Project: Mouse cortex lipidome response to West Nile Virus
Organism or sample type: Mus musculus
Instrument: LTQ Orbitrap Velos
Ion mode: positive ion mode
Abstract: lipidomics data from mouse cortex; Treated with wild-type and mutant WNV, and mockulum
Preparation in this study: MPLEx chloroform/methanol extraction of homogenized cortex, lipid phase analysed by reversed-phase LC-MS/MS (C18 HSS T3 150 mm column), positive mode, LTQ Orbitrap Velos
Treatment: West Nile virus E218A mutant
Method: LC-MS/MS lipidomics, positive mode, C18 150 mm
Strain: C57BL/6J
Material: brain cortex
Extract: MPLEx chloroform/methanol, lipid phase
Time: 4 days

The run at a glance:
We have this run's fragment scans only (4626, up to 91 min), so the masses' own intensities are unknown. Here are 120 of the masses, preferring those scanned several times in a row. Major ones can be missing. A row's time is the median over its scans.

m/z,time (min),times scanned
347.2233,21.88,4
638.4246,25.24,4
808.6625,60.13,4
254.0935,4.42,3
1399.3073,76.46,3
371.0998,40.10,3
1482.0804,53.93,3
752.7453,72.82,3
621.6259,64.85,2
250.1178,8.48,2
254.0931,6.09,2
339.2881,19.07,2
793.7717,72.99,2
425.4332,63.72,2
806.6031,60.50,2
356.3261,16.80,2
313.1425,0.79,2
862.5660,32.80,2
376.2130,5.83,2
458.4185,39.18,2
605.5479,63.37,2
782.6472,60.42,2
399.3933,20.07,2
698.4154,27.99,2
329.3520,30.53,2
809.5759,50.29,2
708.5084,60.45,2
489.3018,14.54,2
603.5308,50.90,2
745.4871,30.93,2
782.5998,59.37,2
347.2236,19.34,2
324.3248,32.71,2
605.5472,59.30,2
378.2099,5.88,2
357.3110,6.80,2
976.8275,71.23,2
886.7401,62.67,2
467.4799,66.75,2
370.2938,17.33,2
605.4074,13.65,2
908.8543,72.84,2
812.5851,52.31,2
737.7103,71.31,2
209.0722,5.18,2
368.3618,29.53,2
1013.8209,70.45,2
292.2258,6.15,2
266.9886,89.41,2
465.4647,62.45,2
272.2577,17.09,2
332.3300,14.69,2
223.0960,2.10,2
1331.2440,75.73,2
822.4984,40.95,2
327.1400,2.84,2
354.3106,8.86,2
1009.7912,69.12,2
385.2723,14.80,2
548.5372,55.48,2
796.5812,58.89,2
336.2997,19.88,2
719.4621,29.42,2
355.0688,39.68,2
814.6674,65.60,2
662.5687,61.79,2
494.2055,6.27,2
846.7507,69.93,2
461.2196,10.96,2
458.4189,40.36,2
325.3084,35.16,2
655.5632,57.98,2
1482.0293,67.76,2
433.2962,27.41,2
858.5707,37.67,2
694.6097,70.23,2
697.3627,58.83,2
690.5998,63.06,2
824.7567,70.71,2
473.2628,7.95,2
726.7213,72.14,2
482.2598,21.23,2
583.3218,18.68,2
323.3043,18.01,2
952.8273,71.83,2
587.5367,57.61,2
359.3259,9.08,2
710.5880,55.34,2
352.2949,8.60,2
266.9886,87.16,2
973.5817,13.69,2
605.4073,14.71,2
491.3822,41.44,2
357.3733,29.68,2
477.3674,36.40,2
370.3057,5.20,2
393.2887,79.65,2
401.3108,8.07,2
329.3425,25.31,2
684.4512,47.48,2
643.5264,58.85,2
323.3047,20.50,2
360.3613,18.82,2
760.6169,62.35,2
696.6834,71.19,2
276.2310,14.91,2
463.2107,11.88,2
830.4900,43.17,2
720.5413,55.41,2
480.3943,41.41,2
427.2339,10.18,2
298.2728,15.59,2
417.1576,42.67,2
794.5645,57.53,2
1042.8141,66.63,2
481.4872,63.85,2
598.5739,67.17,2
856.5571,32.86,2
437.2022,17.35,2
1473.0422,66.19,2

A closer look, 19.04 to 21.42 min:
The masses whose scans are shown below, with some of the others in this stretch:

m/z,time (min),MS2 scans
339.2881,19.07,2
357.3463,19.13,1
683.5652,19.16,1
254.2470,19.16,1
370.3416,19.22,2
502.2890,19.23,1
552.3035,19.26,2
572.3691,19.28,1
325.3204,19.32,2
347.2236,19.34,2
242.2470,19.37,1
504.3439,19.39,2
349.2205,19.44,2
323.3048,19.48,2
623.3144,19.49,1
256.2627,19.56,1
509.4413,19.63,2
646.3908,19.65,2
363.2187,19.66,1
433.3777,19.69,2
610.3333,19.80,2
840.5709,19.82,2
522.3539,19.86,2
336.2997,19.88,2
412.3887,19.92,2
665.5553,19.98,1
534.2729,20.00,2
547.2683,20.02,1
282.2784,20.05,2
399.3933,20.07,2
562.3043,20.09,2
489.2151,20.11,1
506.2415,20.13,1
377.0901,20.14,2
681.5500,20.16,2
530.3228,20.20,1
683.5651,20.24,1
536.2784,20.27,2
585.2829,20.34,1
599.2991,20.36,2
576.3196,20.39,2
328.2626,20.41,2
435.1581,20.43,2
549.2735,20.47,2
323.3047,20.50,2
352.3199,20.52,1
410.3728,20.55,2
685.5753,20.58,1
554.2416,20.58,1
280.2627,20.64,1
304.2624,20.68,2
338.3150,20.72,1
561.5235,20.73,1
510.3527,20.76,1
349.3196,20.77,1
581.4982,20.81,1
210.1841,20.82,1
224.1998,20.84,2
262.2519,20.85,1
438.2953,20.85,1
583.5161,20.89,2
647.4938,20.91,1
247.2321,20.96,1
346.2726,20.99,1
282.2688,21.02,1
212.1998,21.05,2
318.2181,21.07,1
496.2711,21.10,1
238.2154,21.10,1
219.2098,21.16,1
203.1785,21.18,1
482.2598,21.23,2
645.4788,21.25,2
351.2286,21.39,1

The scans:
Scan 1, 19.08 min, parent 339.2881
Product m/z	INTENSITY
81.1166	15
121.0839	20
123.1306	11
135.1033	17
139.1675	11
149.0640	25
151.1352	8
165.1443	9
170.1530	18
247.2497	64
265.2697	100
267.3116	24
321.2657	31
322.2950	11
The ion is C21H39O3+. This scan alone may not settle the call. Much of the strong signal is not assigned to this ion.

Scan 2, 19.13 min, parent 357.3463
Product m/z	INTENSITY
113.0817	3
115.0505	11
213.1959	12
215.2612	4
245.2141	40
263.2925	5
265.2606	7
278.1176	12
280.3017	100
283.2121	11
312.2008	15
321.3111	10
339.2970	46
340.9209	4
Ion formula probably C21H45N2O2+. This scan alone may not settle the call.

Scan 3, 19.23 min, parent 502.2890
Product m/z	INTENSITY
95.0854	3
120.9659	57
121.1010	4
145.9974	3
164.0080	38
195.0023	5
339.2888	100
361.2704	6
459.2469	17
Ion C23H46NNaO7P+, likely [M+Na]+ of C23H46NO7P; structure open. Confidence 0.98. Class: Glycerophospholipids.
Annotated peaks:
459.2469 C21H41NaO7P+
361.2704 C21H38NaO3+
339.2888 C21H39O3+
195.0023 C3H9NaO6P+
164.0080 C2H8NNaO4P+

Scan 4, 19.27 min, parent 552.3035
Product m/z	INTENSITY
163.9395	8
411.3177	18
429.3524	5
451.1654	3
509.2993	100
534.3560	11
Likely the lipid LPE 22:4 (C27H48NO7P, [M+Na]+). This scan alone may not settle the call. Confidence 0.85.
Annotated peaks:
509.2993 C26H47NaO6P+

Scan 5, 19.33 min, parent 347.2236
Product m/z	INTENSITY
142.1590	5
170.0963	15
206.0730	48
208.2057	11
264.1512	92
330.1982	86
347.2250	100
Ion formula probably C21H32ClN2+. Confidence 0.66.
Annotated peaks:
347.2250 precursor
330.1982 C21H29ClN+
264.1512 C16H23ClN+
208.2057 C14H26N+
206.0730 C12H13ClN+
170.0963 C12H12N+
142.1590 C9H20N+

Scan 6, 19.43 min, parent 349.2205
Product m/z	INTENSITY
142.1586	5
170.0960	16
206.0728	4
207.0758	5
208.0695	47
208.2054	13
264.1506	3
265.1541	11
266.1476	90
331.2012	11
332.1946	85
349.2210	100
Mass differences fit NH3 to 332.1946. Fragments with one fitting formula: 142.1586 C9H20N+. Candidate ion formulas, none certain: C16H30N4NaO3+ 0.24.

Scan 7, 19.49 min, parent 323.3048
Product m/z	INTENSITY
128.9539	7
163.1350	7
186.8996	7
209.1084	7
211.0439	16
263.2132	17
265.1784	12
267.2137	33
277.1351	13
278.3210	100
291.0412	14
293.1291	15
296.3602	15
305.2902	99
Ion formula probably C20H39N2O+. This scan alone may not settle the call. Much of the strong signal is not assigned to this ion.

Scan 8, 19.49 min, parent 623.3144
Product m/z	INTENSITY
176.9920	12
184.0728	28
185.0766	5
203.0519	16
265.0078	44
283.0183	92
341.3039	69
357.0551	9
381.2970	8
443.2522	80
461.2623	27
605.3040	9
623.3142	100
Mass differences fit C6H10O5 to 461.2623, C6H12O6 to 443.2522. Candidate ion formulas, none certain: C27H53NaO12P+ 0.77. If right, neutral C27H53O12P, [M+Na]+. If C27H53NaO12P+: fragments: 605.3040 C27H51NaO11P+, 461.2623 C21H43NaO7P+, 443.2522 C21H41NaO6P+, 381.2970 C21H42NaO4+, 357.0551 C9H19NaO11P+, 341.3039 C21H41O3+, 283.0183 C6H13NaO9P+, 265.0078 C6H11NaO8P+, 203.0519 C6H12NaO6+, 176.9920 C3H7NaO5P+.

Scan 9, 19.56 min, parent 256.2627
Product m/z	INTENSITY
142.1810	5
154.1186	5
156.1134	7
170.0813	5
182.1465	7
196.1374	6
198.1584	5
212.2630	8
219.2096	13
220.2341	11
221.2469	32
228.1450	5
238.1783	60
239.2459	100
Ion formula probably C16H34NO+. Much of the strong signal is not assigned to this ion.

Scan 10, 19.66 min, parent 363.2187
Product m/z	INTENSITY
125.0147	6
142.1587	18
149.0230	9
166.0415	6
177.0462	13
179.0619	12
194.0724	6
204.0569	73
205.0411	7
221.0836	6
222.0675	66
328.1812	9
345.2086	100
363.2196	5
Ion C21H32ClN2O+, likely [M+H]+ of C21H31ClN2O; structure open. Confidence 0.76.
Annotated peaks:
363.2196 precursor
345.2086 C21H30ClN2+
328.1812 C21H27ClN+
222.0675 C12H13ClNO+
221.0836 C12H14ClN2+
205.0411 C12H10ClO+
204.0569 C12H11ClN+
194.0724 C11H13ClN+
179.0619 C11H12Cl+
177.0462 C11H10Cl+
166.0415 C9H9ClN+
142.1587 C9H20N+
125.0147 C7H6Cl+

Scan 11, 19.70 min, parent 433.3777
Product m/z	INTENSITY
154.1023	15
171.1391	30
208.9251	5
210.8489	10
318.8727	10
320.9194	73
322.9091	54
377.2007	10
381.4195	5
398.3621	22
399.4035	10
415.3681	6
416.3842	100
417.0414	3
Ion formula probably C27H49N2O2+. This scan alone may not settle the call. Much of the strong signal is not assigned to this ion.

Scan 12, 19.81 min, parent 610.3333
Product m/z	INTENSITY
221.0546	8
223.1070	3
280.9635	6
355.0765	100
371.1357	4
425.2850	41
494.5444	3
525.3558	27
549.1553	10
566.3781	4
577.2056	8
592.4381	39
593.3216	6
Reads as siloxane background ion. This scan alone may not settle the call. Confidence 0.93.

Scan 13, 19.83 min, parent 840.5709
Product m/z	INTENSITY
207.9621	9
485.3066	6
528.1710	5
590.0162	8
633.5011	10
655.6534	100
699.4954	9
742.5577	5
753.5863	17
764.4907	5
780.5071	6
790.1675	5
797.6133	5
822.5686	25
Ion formula probably C46H83NO10P+. Much of the strong signal is not assigned to this ion.

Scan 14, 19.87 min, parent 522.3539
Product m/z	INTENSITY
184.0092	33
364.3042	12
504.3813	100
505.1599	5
The ion is C26H53NO7P+. This scan alone may not settle the call. Much of the strong signal is not assigned to this ion.

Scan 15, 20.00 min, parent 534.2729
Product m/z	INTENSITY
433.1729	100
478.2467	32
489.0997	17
Ion formula probably C34H36N3O3+. This scan alone may not settle the call. Much of the strong signal is not assigned to this ion.

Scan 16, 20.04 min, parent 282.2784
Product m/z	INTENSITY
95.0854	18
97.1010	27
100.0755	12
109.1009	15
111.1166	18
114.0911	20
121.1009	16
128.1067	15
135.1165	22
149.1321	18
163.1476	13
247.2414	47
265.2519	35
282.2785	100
Tentatively the lipid FA 18:1 amide (C18H35NO, [M+H]+). Confidence 0.53.
Annotated peaks:
282.2785 precursor
265.2519 C18H33O+
247.2414 C18H31+
149.1321 C11H17+
135.1165 C10H15+
128.1067 C7H14NO+
121.1009 C9H13+
114.0911 C6H12NO+
111.1166 C8H15+
109.1009 C8H13+
100.0755 C5H10NO+
97.1010 C7H13+
95.0854 C7H11+

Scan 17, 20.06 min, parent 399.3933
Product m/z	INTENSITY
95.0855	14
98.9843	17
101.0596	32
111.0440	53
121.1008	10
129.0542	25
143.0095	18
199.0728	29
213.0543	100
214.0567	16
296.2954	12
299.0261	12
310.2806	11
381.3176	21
Fragments with one fitting formula: 129.0542 C6H9O3+, 121.1008 C9H13+, 111.0440 C6H7O2+, 101.0596 C5H9O2+, 95.0855 C7H11+.

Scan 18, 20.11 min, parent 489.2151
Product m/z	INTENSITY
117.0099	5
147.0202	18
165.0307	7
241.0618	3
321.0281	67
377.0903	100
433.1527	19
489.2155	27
Mass differences fit C4H8 to 433.1527. Candidate ion formulas, none certain: C23H39O7P2+ 0.28.

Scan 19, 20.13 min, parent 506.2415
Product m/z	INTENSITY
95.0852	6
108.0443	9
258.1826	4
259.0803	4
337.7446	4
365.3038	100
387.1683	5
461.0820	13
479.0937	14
Fragments with one fitting formula: 108.0443 C6H6NO+, 95.0852 C7H11+.

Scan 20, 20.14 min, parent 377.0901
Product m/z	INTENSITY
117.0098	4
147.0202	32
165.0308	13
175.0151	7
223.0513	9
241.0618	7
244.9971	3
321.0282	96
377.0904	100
Reads as metal adduct ion. Confidence 0.66.

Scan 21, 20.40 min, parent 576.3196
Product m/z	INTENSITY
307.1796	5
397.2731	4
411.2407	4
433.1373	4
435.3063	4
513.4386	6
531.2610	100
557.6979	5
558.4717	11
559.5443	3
Ion formula probably C37H42N3O3+. Confidence 0.53.
Annotated peaks:
531.2610 C35H35N2O3+
307.1796 C20H23N2O+

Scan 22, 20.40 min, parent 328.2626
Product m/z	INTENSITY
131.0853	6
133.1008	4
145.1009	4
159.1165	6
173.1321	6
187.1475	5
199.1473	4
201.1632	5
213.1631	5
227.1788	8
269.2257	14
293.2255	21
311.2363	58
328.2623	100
Ion formula probably C22H34NO+. Confidence 0.80.
Annotated peaks:
328.2623 precursor
311.2363 C22H31O+
293.2255 C22H29+
269.2257 C20H29+
227.1788 C17H23+
213.1631 C16H21+
201.1632 C15H21+
199.1473 C15H19+
187.1475 C14H19+
173.1321 C13H17+
159.1165 C12H15+
145.1009 C11H13+
133.1008 C10H13+
131.0853 C10H11+

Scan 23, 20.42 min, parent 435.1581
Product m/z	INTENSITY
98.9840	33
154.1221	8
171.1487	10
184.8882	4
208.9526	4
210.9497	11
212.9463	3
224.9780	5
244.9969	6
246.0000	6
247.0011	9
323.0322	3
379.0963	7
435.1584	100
Mass differences fit C4H8 to 379.0963. Fragments with one fitting formula: 171.1487 C9H19N2O+, 154.1221 C9H16NO+.

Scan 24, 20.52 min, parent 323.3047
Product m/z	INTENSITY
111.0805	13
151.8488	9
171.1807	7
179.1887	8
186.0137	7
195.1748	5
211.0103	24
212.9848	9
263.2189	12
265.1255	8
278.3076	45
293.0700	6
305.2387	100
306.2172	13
The ion is C20H39N2O+. This scan alone may not settle the call. Much of the strong signal is not assigned to this ion.

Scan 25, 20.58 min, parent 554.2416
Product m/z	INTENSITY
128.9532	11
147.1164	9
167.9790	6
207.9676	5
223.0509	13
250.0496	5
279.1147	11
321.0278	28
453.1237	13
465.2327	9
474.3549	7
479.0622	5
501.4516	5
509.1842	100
Mass differences fit C2H7N to 509.1842. Fragments with one fitting formula: 147.1164 C11H15+. Candidate ion formulas, none certain: C27H42NO7P2+ 0.14.

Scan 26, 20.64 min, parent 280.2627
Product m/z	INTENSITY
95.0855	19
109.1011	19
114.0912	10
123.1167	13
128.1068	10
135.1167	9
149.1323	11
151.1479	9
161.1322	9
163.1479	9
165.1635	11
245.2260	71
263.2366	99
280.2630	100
Tentatively the lipid FA 18:2 amide (C18H33NO, [M+H]+). Confidence 0.64.
Annotated peaks:
280.2630 precursor
263.2366 C18H31O+
245.2260 C18H29+
165.1635 C12H21+
163.1479 C12H19+
151.1479 C11H19+
149.1323 C11H17+
135.1167 C10H15+
128.1068 C7H14NO+
123.1167 C9H15+
114.0912 C6H12NO+
109.1011 C8H13+
95.0855 C7H11+

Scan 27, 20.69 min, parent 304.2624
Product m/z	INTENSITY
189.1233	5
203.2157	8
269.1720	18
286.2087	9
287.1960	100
The ion is C20H34NO+. This scan alone may not settle the call. Much of the strong signal is not assigned to this ion.

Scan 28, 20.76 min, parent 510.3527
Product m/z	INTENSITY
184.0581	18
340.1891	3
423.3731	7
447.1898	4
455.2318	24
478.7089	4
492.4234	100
Ion formula probably C25H53NO7P+. Much of the strong signal is not assigned to this ion.

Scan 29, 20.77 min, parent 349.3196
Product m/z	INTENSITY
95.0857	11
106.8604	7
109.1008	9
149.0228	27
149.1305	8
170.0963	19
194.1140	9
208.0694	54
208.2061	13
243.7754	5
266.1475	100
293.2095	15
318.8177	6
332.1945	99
Fragments with one fitting formula: 109.1008 C8H13+, 95.0857 C7H11+.

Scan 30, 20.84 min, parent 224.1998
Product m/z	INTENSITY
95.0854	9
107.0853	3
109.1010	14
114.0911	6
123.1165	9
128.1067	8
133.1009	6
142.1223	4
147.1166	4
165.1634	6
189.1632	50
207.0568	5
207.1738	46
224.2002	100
Tentatively the lipid FA 14:2 amide (C14H25NO, [M+H]+). Confidence 0.72.
Annotated peaks:
224.2002 precursor
207.1738 C14H23O+
189.1632 C14H21+
165.1634 C12H21+
147.1166 C11H15+
142.1223 C8H16NO+
128.1067 C7H14NO+
123.1165 C9H15+
114.0911 C6H12NO+
109.1010 C8H13+
107.0853 C8H11+
95.0854 C7H11+

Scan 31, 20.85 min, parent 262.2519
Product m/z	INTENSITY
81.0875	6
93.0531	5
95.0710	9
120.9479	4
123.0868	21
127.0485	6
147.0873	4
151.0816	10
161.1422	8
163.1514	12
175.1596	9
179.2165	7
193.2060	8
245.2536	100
Ion formula probably C18H32N+. Another ion of the same compound would help confirm this. Much of the strong signal is not assigned to this ion.

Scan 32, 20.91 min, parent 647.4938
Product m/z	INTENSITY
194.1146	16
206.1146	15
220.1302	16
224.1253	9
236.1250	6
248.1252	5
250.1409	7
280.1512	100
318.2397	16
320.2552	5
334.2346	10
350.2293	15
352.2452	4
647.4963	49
Ion formula probably C36H68N2NaO6+. This scan alone may not settle the call. Confidence 0.73.
Annotated peaks:
647.4963 precursor
352.2452 C18H35NNaO4+
350.2293 C18H33NNaO4+
334.2346 C18H33NNaO3+
320.2552 C18H35NNaO2+
318.2397 C18H33NNaO2+
280.1512 C13H23NNaO4+
250.1409 C12H21NNaO3+
248.1252 C12H19NNaO3+
236.1250 C11H19NNaO3+
224.1253 C10H19NNaO3+
220.1302 C11H19NNaO2+
206.1146 C10H17NNaO2+
194.1146 C9H17NNaO2+

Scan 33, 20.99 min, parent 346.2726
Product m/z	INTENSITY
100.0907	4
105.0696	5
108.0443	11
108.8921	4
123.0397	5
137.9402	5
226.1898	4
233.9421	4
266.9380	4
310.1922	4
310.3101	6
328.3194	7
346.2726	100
Ion formula probably C22H36NO2+.

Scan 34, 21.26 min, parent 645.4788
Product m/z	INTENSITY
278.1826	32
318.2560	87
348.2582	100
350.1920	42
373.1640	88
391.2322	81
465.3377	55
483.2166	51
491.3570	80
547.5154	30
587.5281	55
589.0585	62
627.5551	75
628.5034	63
Ion formula probably C36H66N2NaO6+. This scan alone may not settle the call.

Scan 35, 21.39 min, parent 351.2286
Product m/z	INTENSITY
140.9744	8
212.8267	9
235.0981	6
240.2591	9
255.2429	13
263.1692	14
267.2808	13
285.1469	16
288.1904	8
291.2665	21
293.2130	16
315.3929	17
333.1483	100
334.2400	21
Ion formula probably C22H32NaO2+. Another ion of the same compound would help confirm this.

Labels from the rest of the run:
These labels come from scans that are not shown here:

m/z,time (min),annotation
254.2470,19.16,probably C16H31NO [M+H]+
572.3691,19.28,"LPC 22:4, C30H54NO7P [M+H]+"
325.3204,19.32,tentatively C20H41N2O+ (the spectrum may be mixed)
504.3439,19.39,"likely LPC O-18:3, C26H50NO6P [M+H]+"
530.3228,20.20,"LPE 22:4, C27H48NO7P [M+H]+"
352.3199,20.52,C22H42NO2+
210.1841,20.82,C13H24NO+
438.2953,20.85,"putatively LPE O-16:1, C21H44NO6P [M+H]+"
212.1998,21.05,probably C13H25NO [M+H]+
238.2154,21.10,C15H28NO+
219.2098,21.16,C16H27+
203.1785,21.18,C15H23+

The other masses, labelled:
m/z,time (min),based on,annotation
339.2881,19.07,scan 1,probably C21H39O3+ (the spectrum may be mixed)
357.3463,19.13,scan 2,tentatively C21H45N2O2+
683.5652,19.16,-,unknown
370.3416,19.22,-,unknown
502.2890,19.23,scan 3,probably C23H46NO7P [M+Na]+
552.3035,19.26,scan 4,"likely LPE 22:4, C27H48NO7P [M+Na]+"
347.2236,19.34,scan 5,tentatively C21H32ClN2+
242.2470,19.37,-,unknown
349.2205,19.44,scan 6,unknown
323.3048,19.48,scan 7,tentatively C20H39N2O+ (the spectrum may be mixed)
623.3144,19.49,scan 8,unknown
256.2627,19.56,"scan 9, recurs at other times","tentatively C16H34NO+ (the spectrum may be mixed) (perhaps background, or a peak's tail)"
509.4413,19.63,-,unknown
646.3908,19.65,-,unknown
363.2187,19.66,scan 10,probably C21H31ClN2O [M+H]+
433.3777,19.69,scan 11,tentatively C27H49N2O2+ (the spectrum may be mixed)
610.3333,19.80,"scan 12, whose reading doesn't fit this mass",unknown
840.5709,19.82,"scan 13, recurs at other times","tentatively C46H83NO10P+ (the spectrum may be mixed) (perhaps background, or a peak's tail)"
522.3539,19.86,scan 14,probably C26H53NO7P+ (the spectrum may be mixed)
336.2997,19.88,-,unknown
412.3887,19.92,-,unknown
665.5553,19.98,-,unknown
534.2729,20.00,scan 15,tentatively C34H36N3O3+ (the spectrum may be mixed)
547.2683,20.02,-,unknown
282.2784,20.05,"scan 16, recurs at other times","tentatively FA 18:1 amide, C18H35NO [M+H]+, usually a lab contaminant (perhaps background, or a peak's tail)"
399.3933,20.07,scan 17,unknown
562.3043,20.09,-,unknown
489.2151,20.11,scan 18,unknown
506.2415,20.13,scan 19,unknown
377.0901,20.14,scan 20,probably a metal adduct ion
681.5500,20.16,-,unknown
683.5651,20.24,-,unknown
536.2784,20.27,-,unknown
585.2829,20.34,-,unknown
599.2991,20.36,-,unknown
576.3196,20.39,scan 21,tentatively C37H42N3O3+
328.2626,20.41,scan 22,tentatively C22H34NO+
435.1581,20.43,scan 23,unknown
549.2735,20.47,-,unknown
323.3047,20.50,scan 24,probably C20H39N2O+ (the spectrum may be mixed)
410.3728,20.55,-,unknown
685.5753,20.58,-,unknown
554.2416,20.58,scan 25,unknown
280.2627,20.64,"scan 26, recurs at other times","tentatively FA 18:2 amide, C18H33NO [M+H]+ (perhaps background, or a peak's tail)"
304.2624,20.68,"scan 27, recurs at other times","probably C20H34NO+ (the spectrum may be mixed) (perhaps background, or a peak's tail)"
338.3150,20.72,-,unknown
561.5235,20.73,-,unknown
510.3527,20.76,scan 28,tentatively C25H53NO7P+ (the spectrum may be mixed)
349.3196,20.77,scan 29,unknown
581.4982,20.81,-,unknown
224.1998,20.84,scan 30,"tentatively FA 14:2 amide, C14H25NO [M+H]+"
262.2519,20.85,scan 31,tentatively C18H32N+ (the spectrum may be mixed)
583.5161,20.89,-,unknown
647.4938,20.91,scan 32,tentatively C36H68N2NaO6+
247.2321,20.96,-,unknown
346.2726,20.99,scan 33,tentatively C22H36NO2+
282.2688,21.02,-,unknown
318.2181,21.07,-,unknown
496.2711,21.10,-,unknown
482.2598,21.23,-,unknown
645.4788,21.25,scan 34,tentatively C36H66N2NaO6+
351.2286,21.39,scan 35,tentatively C22H32NaO2+